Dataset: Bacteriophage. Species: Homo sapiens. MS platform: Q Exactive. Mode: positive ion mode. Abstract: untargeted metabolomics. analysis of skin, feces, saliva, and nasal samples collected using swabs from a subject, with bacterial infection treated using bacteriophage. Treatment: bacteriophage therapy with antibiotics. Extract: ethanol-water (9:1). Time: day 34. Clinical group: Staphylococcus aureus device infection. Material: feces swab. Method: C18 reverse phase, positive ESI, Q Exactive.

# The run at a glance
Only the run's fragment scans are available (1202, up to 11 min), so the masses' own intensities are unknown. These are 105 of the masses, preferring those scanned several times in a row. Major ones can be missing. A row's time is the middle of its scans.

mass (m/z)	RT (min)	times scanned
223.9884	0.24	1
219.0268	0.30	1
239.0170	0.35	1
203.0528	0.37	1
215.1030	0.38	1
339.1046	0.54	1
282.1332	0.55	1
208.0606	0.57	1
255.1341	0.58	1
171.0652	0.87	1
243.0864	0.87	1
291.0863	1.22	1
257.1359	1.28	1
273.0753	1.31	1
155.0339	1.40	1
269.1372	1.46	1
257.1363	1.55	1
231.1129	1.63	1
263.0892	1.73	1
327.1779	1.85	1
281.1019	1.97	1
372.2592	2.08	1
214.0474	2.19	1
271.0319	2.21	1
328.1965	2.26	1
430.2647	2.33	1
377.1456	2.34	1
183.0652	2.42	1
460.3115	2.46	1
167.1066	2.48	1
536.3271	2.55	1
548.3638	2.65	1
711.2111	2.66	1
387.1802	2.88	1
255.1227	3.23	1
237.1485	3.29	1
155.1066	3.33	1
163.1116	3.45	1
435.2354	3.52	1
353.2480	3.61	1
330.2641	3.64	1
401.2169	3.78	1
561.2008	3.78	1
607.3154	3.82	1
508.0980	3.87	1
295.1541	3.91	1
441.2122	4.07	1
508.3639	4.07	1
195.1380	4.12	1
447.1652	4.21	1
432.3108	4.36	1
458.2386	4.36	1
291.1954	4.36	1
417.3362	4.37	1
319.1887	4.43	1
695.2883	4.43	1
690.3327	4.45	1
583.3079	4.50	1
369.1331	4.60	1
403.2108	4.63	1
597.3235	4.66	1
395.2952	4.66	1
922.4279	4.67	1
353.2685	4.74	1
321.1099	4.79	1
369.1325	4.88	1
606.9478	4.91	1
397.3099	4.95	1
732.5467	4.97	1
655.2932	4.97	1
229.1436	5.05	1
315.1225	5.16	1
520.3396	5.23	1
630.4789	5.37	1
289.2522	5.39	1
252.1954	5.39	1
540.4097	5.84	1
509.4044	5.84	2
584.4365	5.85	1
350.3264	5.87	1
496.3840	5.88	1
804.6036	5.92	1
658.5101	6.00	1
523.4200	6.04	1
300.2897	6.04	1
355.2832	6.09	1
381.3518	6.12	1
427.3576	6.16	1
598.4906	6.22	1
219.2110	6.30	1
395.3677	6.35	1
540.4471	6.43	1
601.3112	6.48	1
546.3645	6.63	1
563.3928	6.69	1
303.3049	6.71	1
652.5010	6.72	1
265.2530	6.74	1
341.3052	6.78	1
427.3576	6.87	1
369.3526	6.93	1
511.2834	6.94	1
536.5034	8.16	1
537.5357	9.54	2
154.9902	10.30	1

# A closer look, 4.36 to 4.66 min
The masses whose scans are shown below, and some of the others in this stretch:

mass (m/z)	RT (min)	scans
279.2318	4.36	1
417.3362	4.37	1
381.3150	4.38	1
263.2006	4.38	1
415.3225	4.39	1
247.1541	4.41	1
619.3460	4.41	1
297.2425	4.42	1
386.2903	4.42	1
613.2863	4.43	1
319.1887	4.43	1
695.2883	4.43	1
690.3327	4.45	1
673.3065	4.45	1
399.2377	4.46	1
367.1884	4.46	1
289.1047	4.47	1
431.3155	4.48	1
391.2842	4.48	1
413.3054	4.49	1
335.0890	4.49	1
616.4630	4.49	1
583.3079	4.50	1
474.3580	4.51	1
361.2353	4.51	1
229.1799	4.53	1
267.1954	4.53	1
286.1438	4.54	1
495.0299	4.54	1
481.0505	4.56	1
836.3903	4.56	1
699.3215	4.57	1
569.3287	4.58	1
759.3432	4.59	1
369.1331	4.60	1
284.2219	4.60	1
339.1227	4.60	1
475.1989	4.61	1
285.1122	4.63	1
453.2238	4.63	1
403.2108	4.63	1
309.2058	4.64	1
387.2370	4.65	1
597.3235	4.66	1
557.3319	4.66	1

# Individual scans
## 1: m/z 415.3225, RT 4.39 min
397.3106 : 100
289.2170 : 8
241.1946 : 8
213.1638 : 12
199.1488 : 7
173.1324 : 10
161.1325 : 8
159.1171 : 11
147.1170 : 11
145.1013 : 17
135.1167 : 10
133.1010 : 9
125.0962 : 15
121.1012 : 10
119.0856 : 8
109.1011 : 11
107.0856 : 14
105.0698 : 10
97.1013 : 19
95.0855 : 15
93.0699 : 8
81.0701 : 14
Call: Composition C27H43O3+; not identified further. Confidence 1.00. Likely class: Steroids and steroid derivatives.
Peak assignments: 397.3106: C27H41O2+ | 289.2170: C19H29O2+ | 241.1946: C18H25+ | 213.1638: C16H21+ | 199.1488: C15H19+ | 173.1324: C13H17+ | 161.1325: C12H17+ | 159.1171: C12H15+ | 147.1170: C11H15+ | 145.1013: C11H13+ | 135.1167: C10H15+ | 133.1010: C10H13+ | 125.0962: C8H13O+ | 121.1012: C9H13+ | 119.0856: C9H11+ | 109.1011: C8H13+ | 107.0856: C8H11+ | 105.0698: C8H9+ | 97.1013: C7H13+ | 95.0855: C7H11+ | 93.0699: C7H9+ | 81.0701: C6H9+

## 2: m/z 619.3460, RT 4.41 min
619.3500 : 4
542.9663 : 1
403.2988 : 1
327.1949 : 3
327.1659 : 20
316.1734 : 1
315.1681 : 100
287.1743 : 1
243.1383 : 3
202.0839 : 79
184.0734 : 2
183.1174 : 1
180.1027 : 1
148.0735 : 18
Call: [M+Na]+ of C33H48N4O6, probably Stercobilinogen, CCC1C(=O)NC(Cc2[nH]c(Cc3[nH]c(CC4NC(=O)C(C)C4CC)c(C)c3CCC(=O)O)c(CCC(=O)O)c2C)C1C. Confidence 0.77.
Structure candidates for C33H48N4O6 [M+Na]+, most likely first: Stercobilinogen, CCC1C(=O)NC(Cc2[nH]c(Cc3[nH]c(CC4NC(=O)C(C)C4CC)c(C)c3CCC(=O)O)c(CCC(=O)O)c2C)C1C (77%) | other (23%)
Peak assignments: 619.3500: C33H48N4NaO6+ (precursor) | 327.1659: C14H23N4O5+ | 315.1681: C16H24N2NaO3+ | 202.0839: C10H13NNaO2+ | 148.0735: C7H11NNaO+

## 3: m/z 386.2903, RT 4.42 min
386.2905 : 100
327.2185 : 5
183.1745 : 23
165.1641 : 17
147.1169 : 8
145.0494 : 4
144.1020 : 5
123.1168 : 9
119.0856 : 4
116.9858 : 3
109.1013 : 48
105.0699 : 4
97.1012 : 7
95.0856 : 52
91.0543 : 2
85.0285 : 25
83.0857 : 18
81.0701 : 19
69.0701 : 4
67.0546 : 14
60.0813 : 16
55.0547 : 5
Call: CAR 14:1;O, C21H39NO5, [M+H]+; acylcarnitine by its class-specific fragments. The places of the oxygens and of any double bond are not determined.
Peak assignments: 386.2905: C21H40NO5+ (precursor) | 183.1745: C12H23O+ | 165.1641: C12H21+ | 147.1169: C11H15+ | 145.0494: C6H9O4+ | 144.1020: C7H14NO2+ | 123.1168: C9H15+ | 119.0856: C9H11+ | 109.1013: C8H13+ | 105.0699: C8H9+ | 97.1012: C7H13+ | 95.0856: C7H11+ | 91.0543: C7H7+ | 85.0285: C4H5O2+ | 83.0857: C6H11+ | 81.0701: C6H9+ | 69.0701: C5H9+ | 67.0546: C5H7+ | 60.0813: C3H10N+ | 55.0547: C4H7+

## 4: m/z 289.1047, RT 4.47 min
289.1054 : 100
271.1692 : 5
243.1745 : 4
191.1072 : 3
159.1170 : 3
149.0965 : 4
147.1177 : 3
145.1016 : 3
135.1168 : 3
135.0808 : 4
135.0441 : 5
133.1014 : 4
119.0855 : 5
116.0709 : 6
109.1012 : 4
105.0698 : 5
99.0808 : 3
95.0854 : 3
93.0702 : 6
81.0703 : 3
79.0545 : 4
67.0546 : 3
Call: Best ion formula, uncertain: C14H18NaO5+. Confidence 0.52.
Peak assignments: 289.1054: C14H18NaO5+ (precursor) | 191.1072: C12H15O2+ | 159.1170: C12H15+ | 149.0965: C10H13O+ | 147.1177: C11H15+ | 145.1016: C11H13+ | 135.1168: C10H15+ | 135.0808: C9H11O+ | 135.0441: C8H7O2+ | 133.1014: C10H13+ | 119.0855: C9H11+ | 109.1012: C8H13+ | 105.0698: C8H9+ | 99.0808: C6H11O+ | 95.0854: C7H11+ | 93.0702: C7H9+ | 81.0703: C6H9+ | 79.0545: C6H7+ | 67.0546: C5H7+

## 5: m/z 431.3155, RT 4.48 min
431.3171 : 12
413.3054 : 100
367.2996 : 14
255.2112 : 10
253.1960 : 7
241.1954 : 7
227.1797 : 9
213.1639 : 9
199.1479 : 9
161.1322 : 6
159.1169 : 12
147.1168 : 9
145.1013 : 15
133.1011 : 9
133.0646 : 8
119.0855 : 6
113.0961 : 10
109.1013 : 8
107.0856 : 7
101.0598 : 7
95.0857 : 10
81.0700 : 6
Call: Composition C27H43O4+; not identified further. Confidence 1.00. Likely class: Steroids and steroid derivatives.
Peak assignments: 431.3171: C27H43O4+ (precursor) | 413.3054: C27H41O3+ | 367.2996: C26H39O+ | 255.2112: C19H27+ | 253.1960: C19H25+ | 241.1954: C18H25+ | 227.1797: C17H23+ | 213.1639: C16H21+ | 199.1479: C15H19+ | 161.1322: C12H17+ | 159.1169: C12H15+ | 147.1168: C11H15+ | 145.1013: C11H13+ | 133.1011: C10H13+ | 133.0646: C9H9O+ | 119.0855: C9H11+ | 113.0961: C7H13O+ | 109.1013: C8H13+ | 107.0856: C8H11+ | 101.0598: C5H9O2+ | 95.0857: C7H11+ | 81.0700: C6H9+

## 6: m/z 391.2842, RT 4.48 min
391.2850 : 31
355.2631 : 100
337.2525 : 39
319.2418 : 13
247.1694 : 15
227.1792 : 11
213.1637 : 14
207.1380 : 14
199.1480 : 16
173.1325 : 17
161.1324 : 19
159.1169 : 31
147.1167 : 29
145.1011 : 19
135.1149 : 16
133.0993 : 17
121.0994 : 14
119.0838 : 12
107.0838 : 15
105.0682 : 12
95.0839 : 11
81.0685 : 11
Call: C24H39O4+; most likely C24H38O4 as [M+H]+. No structure assigned. Confidence 0.80. Likely class: Steroids and steroid derivatives.
Structure candidates, most likely first: CC(CCC(=O)O)C1CCC2C3CC(=O)C4CC(O)CCC4(C)C3CCC12C as [M+H]+ (16%) | 3beta,7beta-Dihydroxychol-5-en-24-oic Acid, CC(CCC(=O)O)C1CCC2C3C(O)C=C4CC(O)CCC4(C)C3CCC12C as [M+H]+ (6%) | Muricholic acid, CC(CCC(=O)O)C1CCC2C3C(O)C(O)C4CC(O)CCC4(C)C3CCC12C as [M+H-H2O]+ (4%) | 12alpha-hydroxy-3-oxo-5beta-cholan-24-oate, CC(CCC(=O)O)C1CCC2C3CCC4CC(=O)CCC4(C)C3CC(O)C12C as [M+H]+ (4%) | other (70%)
Peak assignments: 391.2850: C24H39O4+ (precursor) | 355.2631: C24H35O2+ | 337.2525: C24H33O+ | 319.2418: C24H31+ | 247.1694: C16H23O2+ | 227.1792: C17H23+ | 213.1637: C16H21+ | 207.1380: C13H19O2+ | 199.1480: C15H19+ | 173.1325: C13H17+ | 161.1324: C12H17+ | 159.1169: C12H15+ | 147.1167: C11H15+ | 145.1011: C11H13+

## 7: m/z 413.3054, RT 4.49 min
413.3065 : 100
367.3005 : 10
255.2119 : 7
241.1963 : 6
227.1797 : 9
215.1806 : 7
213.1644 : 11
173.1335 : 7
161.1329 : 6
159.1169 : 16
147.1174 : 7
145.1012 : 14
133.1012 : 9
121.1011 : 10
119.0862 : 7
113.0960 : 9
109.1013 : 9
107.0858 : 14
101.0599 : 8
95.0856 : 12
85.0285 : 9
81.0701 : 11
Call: Composition C27H41O3+; not identified further. Confidence 1.00. Likely class: Steroids and steroid derivatives.
Peak assignments: 413.3065: C27H41O3+ (precursor) | 367.3005: C26H39O+ | 255.2119: C19H27+ | 227.1797: C17H23+ | 213.1644: C16H21+ | 173.1335: C13H17+ | 161.1329: C12H17+ | 159.1169: C12H15+ | 147.1174: C11H15+ | 145.1012: C11H13+ | 133.1012: C10H13+ | 121.1011: C9H13+ | 119.0862: C9H11+ | 113.0960: C7H13O+ | 109.1013: C8H13+ | 107.0858: C8H11+ | 101.0599: C5H9O2+ | 95.0856: C7H11+ | 85.0285: C4H5O2+ | 81.0701: C6H9+

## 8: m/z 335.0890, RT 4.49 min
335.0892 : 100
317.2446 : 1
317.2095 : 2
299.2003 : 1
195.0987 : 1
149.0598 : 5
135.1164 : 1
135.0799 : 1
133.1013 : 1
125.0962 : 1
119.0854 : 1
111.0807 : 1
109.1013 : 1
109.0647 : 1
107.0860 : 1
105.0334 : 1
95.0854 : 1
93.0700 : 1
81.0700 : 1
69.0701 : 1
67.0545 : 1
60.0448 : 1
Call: Best ion formula, uncertain: C18H16NaO5+. This ion alone may not settle the call. Confidence 0.79.
Peak assignments: 335.0892: C18H16NaO5+ (precursor) | 149.0598: C9H9O2+ | 135.0799: C9H11O+ | 133.1013: C10H13+ | 119.0854: C9H11+ | 111.0807: C7H11O+ | 109.0647: C7H9O+ | 107.0860: C8H11+ | 105.0334: C7H5O+ | 95.0854: C7H11+ | 93.0700: C7H9+ | 81.0700: C6H9+ | 69.0701: C5H9+ | 67.0545: C5H7+

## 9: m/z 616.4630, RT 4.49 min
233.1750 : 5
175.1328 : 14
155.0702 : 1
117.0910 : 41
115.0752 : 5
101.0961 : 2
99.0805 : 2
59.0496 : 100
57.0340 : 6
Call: [M+NH4]+ of C30H62O11, probably PPG (10), CC(O)COC(C)COC(C)COC(C)COC(C)COC(C)COC(C)COC(C)COC(C)COC(C)CO. Confidence 0.81. Likely class: Organooxygen compounds.
Structure candidates for C30H62O11 [M+NH4]+, most likely first: PPG (10), CC(O)COC(C)COC(C)COC(C)COC(C)COC(C)COC(C)COC(C)COC(C)COC(C)CO (81%) | CC(O)COC(C)COC(C)COC(C)COC(C)COCC(C)OCC(C)OCC(C)OCC(C)OCC(C)O (6%) | other (13%)
Peak assignments: 233.1750: C12H25O4+ | 175.1328: C9H19O3+ | 117.0910: C6H13O2+ | 115.0752: C6H11O2+ | 59.0496: C3H7O+ | 57.0340: C3H5O+

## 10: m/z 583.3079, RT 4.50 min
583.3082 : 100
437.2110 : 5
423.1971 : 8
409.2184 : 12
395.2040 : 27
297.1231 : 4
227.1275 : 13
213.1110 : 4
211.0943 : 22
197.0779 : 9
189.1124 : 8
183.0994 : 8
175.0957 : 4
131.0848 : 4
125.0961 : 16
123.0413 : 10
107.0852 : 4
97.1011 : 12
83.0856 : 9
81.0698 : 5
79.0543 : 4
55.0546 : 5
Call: Best ion formula, uncertain: C28H48NaO11+. Confidence 0.57.
Peak assignments: 583.3082: C28H48NaO11+ (precursor) | 395.2040: C19H32NaO7+ | 227.1275: C12H19O4+ | 211.0943: C9H16NaO4+ | 197.0779: C8H14NaO4+ | 189.1124: C9H17O4+ | 183.0994: C8H16NaO3+ | 175.0957: C8H15O4+ | 131.0848: C10H11+ | 125.0961: C8H13O+ | 123.0413: C5H8NaO2+ | 107.0852: C8H11+ | 97.1011: C7H13+ | 83.0856: C6H11+ | 81.0698: C6H9+ | 79.0543: C6H7+ | 55.0546: C4H7+

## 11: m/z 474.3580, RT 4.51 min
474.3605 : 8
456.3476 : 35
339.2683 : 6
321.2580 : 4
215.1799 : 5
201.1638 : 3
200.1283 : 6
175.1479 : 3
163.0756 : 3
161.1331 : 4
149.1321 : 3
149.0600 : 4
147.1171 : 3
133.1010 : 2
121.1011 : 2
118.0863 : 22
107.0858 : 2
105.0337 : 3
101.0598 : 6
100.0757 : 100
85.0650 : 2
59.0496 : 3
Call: Composition C29H48NO4+; not identified further. Confidence 1.00. Likely class: Steroids and steroid derivatives.
Peak assignments: 474.3605: C29H48NO4+ (precursor) | 456.3476: C29H46NO3+ | 339.2683: C24H35O+ | 215.1799: C16H23+ | 200.1283: C10H18NO3+ | 149.0600: C9H9O2+ | 118.0863: C5H12NO2+ | 101.0598: C5H9O2+ | 100.0757: C5H10NO+

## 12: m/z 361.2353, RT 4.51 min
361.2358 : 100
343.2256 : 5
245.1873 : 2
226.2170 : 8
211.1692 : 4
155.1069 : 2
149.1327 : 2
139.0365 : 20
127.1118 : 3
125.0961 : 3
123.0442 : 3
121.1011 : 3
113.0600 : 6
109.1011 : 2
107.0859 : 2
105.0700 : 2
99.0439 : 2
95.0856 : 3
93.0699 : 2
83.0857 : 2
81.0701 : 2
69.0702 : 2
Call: C20H34NaO4+; most likely C20H34O4 as [M+Na]+. No structure assigned. Confidence 0.90.
Peak assignments: 361.2358: C20H34NaO4+ (precursor) | 343.2256: C20H32NaO3+ | 245.1873: C15H26NaO+ | 211.1692: C13H23O2+ | 155.1069: C9H15O2+ | 149.1327: C11H17+ | 139.0365: C5H8NaO3+ | 127.1118: C8H15O+ | 125.0961: C8H13O+ | 123.0442: C7H7O2+ | 121.1011: C9H13+ | 113.0600: C6H9O2+ | 109.1011: C8H13+ | 107.0859: C8H11+ | 105.0700: C8H9+ | 99.0439: C5H7O2+ | 95.0856: C7H11+ | 93.0699: C7H9+ | 83.0857: C6H11+ | 81.0701: C6H9+ | 69.0702: C5H9+

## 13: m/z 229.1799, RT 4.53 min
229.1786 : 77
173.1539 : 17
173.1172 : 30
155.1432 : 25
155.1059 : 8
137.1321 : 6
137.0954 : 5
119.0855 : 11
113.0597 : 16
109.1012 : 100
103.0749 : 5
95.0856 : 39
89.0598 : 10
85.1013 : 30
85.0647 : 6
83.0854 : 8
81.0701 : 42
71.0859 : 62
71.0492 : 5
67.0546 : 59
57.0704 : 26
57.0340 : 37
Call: Tentatively the lipid MG 10:0 (C13H26O4, [M+H-H2O]+). Confidence 0.58.
Peak assignments: 229.1786: C13H25O3+ (precursor) | 173.1539: C10H21O2+ | 173.1172: C9H17O3+ | 155.1432: C10H19O+ | 155.1059: C9H15O2+ | 137.1321: C10H17+ | 119.0855: C9H11+ | 113.0597: C6H9O2+ | 109.1012: C8H13+ | 103.0749: C5H11O2+ | 95.0856: C7H11+ | 85.1013: C6H13+ | 85.0647: C5H9O+ | 83.0854: C6H11+ | 81.0701: C6H9+ | 71.0859: C5H11+ | 71.0492: C4H7O+ | 67.0546: C5H7+ | 57.0704: C4H9+ | 57.0340: C3H5O+

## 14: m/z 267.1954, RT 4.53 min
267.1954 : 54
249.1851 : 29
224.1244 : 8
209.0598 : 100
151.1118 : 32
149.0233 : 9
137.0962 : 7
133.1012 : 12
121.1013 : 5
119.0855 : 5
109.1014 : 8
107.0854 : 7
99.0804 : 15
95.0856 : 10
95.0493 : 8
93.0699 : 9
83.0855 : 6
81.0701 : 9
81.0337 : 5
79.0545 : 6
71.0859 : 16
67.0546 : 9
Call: C16H27O3+; most likely C16H26O3 as [M+H]+. No structure assigned. Confidence 0.84.
Peak assignments: 267.1954: C16H27O3+ (precursor) | 249.1851: C16H25O2+ | 151.1118: C10H15O+ | 137.0962: C9H13O+ | 133.1012: C10H13+ | 121.1013: C9H13+ | 119.0855: C9H11+ | 109.1014: C8H13+ | 107.0854: C8H11+ | 99.0804: C6H11O+ | 95.0856: C7H11+ | 95.0493: C6H7O+ | 93.0699: C7H9+ | 83.0855: C6H11+ | 81.0701: C6H9+ | 81.0337: C5H5O+ | 79.0545: C6H7+ | 71.0859: C5H11+ | 67.0546: C5H7+

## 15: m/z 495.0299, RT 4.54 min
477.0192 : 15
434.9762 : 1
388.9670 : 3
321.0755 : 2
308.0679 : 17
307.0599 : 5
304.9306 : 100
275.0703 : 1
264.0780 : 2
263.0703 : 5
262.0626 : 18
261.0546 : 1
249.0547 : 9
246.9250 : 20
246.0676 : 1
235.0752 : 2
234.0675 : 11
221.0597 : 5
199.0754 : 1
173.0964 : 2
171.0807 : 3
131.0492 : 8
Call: Mass differences fit H2O to 477.0192. Ranked ion formulas (unconfirmed): C19H17ClNaO12+, score 0.15. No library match.

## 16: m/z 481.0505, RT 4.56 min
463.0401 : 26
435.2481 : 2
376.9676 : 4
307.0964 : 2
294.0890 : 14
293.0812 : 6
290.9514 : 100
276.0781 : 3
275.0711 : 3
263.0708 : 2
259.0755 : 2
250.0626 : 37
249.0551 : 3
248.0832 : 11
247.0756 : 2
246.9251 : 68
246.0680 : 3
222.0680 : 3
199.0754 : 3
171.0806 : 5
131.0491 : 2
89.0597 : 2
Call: Mass differences fit H2O to 463.0401. Ranked ion formulas (unconfirmed): C19H19ClNaO11+, score 0.08. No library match.

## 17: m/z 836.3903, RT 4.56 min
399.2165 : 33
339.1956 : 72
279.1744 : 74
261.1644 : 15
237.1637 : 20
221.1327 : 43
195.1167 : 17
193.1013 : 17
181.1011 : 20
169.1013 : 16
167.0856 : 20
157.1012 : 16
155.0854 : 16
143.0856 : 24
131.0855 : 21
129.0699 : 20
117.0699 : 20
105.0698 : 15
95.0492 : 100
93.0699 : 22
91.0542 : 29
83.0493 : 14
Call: Fragments with one fitting formula: 169.1013 C13H13+, 157.1012 C12H13+, 155.0854 C12H11+, 143.0856 C11H11+, 131.0855 C10H11+, 129.0699 C10H9+, 117.0699 C9H9+, 105.0698 C8H9+, 95.0492 C6H7O+, 93.0699 C7H9+, 91.0542 C7H7+, 83.0493 C5H7O+. No confident formula. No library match.

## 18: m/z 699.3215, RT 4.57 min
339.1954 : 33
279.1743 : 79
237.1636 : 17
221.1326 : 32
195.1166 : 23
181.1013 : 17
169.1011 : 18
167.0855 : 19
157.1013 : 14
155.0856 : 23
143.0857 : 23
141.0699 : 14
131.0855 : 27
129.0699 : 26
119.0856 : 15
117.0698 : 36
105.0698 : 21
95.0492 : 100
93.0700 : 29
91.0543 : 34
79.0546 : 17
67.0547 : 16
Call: Best ion formula, uncertain: C34H51O15+. Confidence 0.78.
Peak assignments: 339.1954: C22H27O3+ | 279.1743: C20H23O+ | 237.1636: C18H21+ | 221.1326: C17H17+ | 195.1166: C15H15+ | 181.1013: C14H13+ | 169.1011: C13H13+ | 167.0855: C13H11+ | 157.1013: C12H13+ | 155.0856: C12H11+ | 143.0857: C11H11+ | 141.0699: C11H9+ | 131.0855: C10H11+ | 129.0699: C10H9+ | 119.0856: C9H11+ | 117.0698: C9H9+ | 105.0698: C8H9+ | 95.0492: C6H7O+ | 93.0700: C7H9+ | 91.0543: C7H7+ | 79.0546: C6H7+ | 67.0547: C5H7+

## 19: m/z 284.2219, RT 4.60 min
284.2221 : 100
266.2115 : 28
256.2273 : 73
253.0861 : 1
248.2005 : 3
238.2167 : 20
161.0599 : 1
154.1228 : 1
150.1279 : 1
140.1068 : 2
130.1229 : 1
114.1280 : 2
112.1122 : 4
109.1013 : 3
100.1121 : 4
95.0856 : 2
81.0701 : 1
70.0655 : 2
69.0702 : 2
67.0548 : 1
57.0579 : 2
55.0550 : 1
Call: Composition C16H30NO3+; not identified further. Confidence 0.99.
Peak assignments: 284.2221: C16H30NO3+ (precursor) | 266.2115: C16H28NO2+ | 256.2273: C15H30NO2+ | 238.2167: C15H28NO+ | 112.1122: C7H14N+ | 100.1121: C6H14N+

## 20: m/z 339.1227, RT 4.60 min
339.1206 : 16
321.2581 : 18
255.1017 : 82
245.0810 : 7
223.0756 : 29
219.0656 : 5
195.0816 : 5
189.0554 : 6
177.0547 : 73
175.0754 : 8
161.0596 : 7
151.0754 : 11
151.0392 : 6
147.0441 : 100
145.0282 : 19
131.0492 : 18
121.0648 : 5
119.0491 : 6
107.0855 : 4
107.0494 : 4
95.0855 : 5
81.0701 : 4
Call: [M+H]+ of Demethoxycurcumin (C20H18O5); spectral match. COc1cc(C=CC(=O)CC(=O)C=Cc2ccc(O)cc2)ccc1O. (Phenylpropanoids and polyketides / Diarylheptanoids).
Peak assignments: 339.1206: C20H19O5+ (precursor) | 255.1017: C16H15O3+ | 223.0756: C15H11O2+ | 219.0656: C12H11O4+ | 189.0554: C11H9O3+ | 177.0547: C10H9O3+ feruloyl acylium | 175.0754: C11H11O2+ | 161.0596: C10H9O2+ | 151.0754: C9H11O2+ | 151.0392: C8H7O3+ | 147.0441: C9H7O2+ coumaroyl acylium | 145.0282: C9H5O2+ | 131.0492: C9H7O+ | 121.0648: C8H9O+ | 119.0491: C8H7O+ | 107.0494: C7H7O+

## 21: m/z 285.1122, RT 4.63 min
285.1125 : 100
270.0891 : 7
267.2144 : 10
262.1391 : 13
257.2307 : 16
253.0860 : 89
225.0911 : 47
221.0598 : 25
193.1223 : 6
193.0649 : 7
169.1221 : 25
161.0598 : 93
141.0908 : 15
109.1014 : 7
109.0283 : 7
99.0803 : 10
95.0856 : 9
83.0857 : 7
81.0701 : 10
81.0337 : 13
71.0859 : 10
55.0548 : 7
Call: Composition C17H17O4+; not identified further. Confidence 1.00.
Peak assignments: 285.1125: C17H17O4+ (precursor) | 253.0860: C16H13O3+ | 225.0911: C15H13O2+ | 221.0598: C15H9O2+ | 193.0649: C14H9O+ | 161.0598: C10H9O2+ | 109.0283: C6H5O2+ | 99.0803: C6H11O+ | 95.0856: C7H11+ | 83.0857: C6H11+ | 81.0701: C6H9+ | 81.0337: C5H5O+ | 71.0859: C5H11+ | 55.0548: C4H7+

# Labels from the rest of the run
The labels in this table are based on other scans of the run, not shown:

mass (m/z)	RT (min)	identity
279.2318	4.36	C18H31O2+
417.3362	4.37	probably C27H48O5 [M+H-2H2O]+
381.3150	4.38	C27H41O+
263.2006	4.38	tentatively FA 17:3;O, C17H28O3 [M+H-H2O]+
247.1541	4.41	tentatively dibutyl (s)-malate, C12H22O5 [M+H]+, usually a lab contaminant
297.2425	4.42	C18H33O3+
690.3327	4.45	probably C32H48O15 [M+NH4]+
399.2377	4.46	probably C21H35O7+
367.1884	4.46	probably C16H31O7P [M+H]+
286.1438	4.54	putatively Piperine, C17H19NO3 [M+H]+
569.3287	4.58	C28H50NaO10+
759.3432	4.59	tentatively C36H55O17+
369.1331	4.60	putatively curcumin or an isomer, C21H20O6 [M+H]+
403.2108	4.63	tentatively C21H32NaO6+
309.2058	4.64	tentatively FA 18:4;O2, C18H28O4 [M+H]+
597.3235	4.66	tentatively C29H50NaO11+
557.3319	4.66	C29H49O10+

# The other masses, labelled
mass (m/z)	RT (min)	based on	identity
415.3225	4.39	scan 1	C27H43O3+
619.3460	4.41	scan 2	likely Stercobilinogen, C33H48N4O6 [M+Na]+
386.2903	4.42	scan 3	CAR 14:1;O, C21H39NO5 [M+H]+
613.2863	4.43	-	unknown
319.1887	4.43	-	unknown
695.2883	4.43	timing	probably [M+Na]+ of the molecule that gives 690.3327 (C32H48O15)
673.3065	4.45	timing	probably [M+H]+ of the molecule that gives 690.3327 (C32H48O15)
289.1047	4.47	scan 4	tentatively C14H18NaO5+
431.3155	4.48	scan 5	C27H43O4+
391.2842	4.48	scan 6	probably C24H38O4 [M+H]+
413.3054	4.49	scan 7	C27H41O3+
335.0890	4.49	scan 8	tentatively C18H16NaO5+
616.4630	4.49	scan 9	likely PPG (10), C30H62O11 [M+NH4]+, usually a lab contaminant
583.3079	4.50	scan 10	tentatively C28H48NaO11+
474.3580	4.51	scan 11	C29H48NO4+
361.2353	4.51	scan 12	probably C20H34O4 [M+Na]+
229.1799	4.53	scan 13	tentatively MG 10:0, C13H26O4 [M+H-H2O]+
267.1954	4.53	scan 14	probably C16H26O3 [M+H]+
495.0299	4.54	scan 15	unknown
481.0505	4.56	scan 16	unknown
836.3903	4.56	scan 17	unknown
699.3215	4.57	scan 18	tentatively C34H51O15+
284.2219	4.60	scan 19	C16H30NO3+
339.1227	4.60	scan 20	putatively Demethoxycurcumin, C20H18O5 [M+H]+
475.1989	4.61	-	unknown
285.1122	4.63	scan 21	C17H17O4+
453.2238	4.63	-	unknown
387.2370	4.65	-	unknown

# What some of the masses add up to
- At 4.45 min, 3 masses probably come from one molecule, C32H48O15: 690.3327 [M+NH4]+, 673.3065 [M+H]+ and 695.2883 [M+Na]+.